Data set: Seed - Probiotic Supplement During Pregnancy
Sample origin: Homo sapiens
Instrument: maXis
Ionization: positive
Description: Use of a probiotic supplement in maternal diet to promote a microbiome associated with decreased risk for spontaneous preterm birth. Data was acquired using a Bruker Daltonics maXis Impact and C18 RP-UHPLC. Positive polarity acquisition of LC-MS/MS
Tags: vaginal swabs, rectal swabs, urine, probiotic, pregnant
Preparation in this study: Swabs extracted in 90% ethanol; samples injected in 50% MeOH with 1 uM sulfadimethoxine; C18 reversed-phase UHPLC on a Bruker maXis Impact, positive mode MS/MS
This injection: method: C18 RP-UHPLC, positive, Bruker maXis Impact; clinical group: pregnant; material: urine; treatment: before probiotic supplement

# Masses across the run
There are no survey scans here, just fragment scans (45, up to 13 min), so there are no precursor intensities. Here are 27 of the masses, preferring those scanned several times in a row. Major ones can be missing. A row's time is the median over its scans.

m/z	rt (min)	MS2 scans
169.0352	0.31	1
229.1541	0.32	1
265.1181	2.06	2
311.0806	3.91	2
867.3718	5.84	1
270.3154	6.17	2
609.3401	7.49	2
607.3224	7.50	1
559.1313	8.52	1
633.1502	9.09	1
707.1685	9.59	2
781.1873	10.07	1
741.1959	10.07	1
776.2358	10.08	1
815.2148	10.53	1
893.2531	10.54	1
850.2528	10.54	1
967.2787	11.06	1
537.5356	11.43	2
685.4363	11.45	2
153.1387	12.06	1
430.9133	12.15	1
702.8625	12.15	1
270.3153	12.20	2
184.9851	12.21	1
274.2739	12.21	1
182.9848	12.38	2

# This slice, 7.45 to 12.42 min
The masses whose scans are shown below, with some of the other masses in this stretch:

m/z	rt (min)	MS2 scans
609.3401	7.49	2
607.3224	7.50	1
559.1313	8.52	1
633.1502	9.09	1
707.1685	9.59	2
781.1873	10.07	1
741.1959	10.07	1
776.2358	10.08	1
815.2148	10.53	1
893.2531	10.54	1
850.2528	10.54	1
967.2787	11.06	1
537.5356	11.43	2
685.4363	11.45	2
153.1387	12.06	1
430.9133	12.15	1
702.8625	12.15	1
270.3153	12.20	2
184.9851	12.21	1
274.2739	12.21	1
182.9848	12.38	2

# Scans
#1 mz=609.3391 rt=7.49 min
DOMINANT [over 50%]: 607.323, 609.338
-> Ion formula probably C34H50NaO8+.

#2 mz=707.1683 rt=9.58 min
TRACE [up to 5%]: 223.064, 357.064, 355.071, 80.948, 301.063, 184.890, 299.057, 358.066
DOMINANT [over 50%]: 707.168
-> Likely siloxane background ion.

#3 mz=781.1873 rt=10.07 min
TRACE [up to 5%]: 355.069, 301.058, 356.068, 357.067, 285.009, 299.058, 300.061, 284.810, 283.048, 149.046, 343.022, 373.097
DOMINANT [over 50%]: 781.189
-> Likely siloxane background ion. A better scan would help confirm this.

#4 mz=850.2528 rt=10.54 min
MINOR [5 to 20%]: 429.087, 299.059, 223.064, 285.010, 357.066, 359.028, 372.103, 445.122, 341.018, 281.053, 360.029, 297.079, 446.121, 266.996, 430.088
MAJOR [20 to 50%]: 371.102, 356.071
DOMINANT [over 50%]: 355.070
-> Likely siloxane background ion.

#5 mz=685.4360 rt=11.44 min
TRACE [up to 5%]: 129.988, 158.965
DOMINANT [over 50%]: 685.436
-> The ion is C42H63NaO4P+. This ion alone may not settle the call.

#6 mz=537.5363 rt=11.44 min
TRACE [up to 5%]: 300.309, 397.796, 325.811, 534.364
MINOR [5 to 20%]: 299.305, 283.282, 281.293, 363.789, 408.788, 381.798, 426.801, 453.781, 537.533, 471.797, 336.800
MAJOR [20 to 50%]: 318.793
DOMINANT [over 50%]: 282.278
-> Tentatively N-[2-(hexadecanoylamino)ethyl]hexadecanamide, CCCCCCCCCCCCCCCC(=O)NCCNC(=O)CCCCCCCCCCCCCCC or a related isomer (C34H68N2O2, [M+H]+). Likely class: Fatty Acyls.
Peak assignments:
- 537.533 precursor
- 299.305 C18H39N2O+
- 282.278 C18H36NO+
- 281.293 C18H37N2+

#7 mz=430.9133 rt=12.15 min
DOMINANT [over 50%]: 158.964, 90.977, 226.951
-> Likely salt cluster ion.

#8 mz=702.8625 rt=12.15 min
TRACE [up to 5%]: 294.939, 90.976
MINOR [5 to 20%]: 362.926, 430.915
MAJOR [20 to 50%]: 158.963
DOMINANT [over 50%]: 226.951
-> Likely salt cluster ion. A better scan would help confirm this.

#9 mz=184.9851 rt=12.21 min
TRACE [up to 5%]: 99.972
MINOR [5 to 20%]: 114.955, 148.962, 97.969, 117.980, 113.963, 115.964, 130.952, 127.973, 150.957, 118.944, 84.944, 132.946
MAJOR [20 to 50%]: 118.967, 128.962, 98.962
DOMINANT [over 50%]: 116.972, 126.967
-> Likely inorganic or metal-containing ion.

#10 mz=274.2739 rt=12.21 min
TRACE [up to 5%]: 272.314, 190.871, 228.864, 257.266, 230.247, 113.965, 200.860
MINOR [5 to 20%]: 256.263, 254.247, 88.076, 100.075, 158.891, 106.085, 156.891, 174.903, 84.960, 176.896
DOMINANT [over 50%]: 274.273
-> Likely formula C16H35NO2 ([M+H]+, ion C16H36NO2+).

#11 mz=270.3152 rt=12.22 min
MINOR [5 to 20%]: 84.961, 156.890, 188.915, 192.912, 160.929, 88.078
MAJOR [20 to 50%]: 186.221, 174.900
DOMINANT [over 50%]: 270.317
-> Ion formula probably C18H40N+.

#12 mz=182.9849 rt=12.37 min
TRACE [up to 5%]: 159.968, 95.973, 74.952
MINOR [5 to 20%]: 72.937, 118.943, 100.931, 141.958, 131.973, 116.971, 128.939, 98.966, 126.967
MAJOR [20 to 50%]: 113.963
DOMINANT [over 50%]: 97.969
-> Likely inorganic or metal-containing ion.

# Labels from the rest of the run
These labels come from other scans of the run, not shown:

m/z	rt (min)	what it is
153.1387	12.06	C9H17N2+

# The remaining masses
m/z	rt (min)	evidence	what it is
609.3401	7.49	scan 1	tentatively C34H50NaO8+
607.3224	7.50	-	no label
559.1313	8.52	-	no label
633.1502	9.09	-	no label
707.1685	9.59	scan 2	probably a siloxane background ion
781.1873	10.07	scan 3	probably a siloxane background ion
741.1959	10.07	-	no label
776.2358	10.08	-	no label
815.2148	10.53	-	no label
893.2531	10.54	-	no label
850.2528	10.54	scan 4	probably a siloxane background ion
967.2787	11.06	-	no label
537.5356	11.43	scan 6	tentatively N-[2-(hexadecanoylamino)ethyl]hexadecanamide or an isomer, C34H68N2O2 [M+H]+, usually a lab contaminant
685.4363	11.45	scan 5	probably C42H63NaO4P+
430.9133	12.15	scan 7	probably a salt cluster ion
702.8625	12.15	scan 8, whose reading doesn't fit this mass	no label
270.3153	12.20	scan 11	tentatively C18H40N+
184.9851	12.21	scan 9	probably an inorganic or metal-containing ion
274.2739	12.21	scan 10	probably C16H35NO2 [M+H]+
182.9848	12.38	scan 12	probably an inorganic or metal-containing ion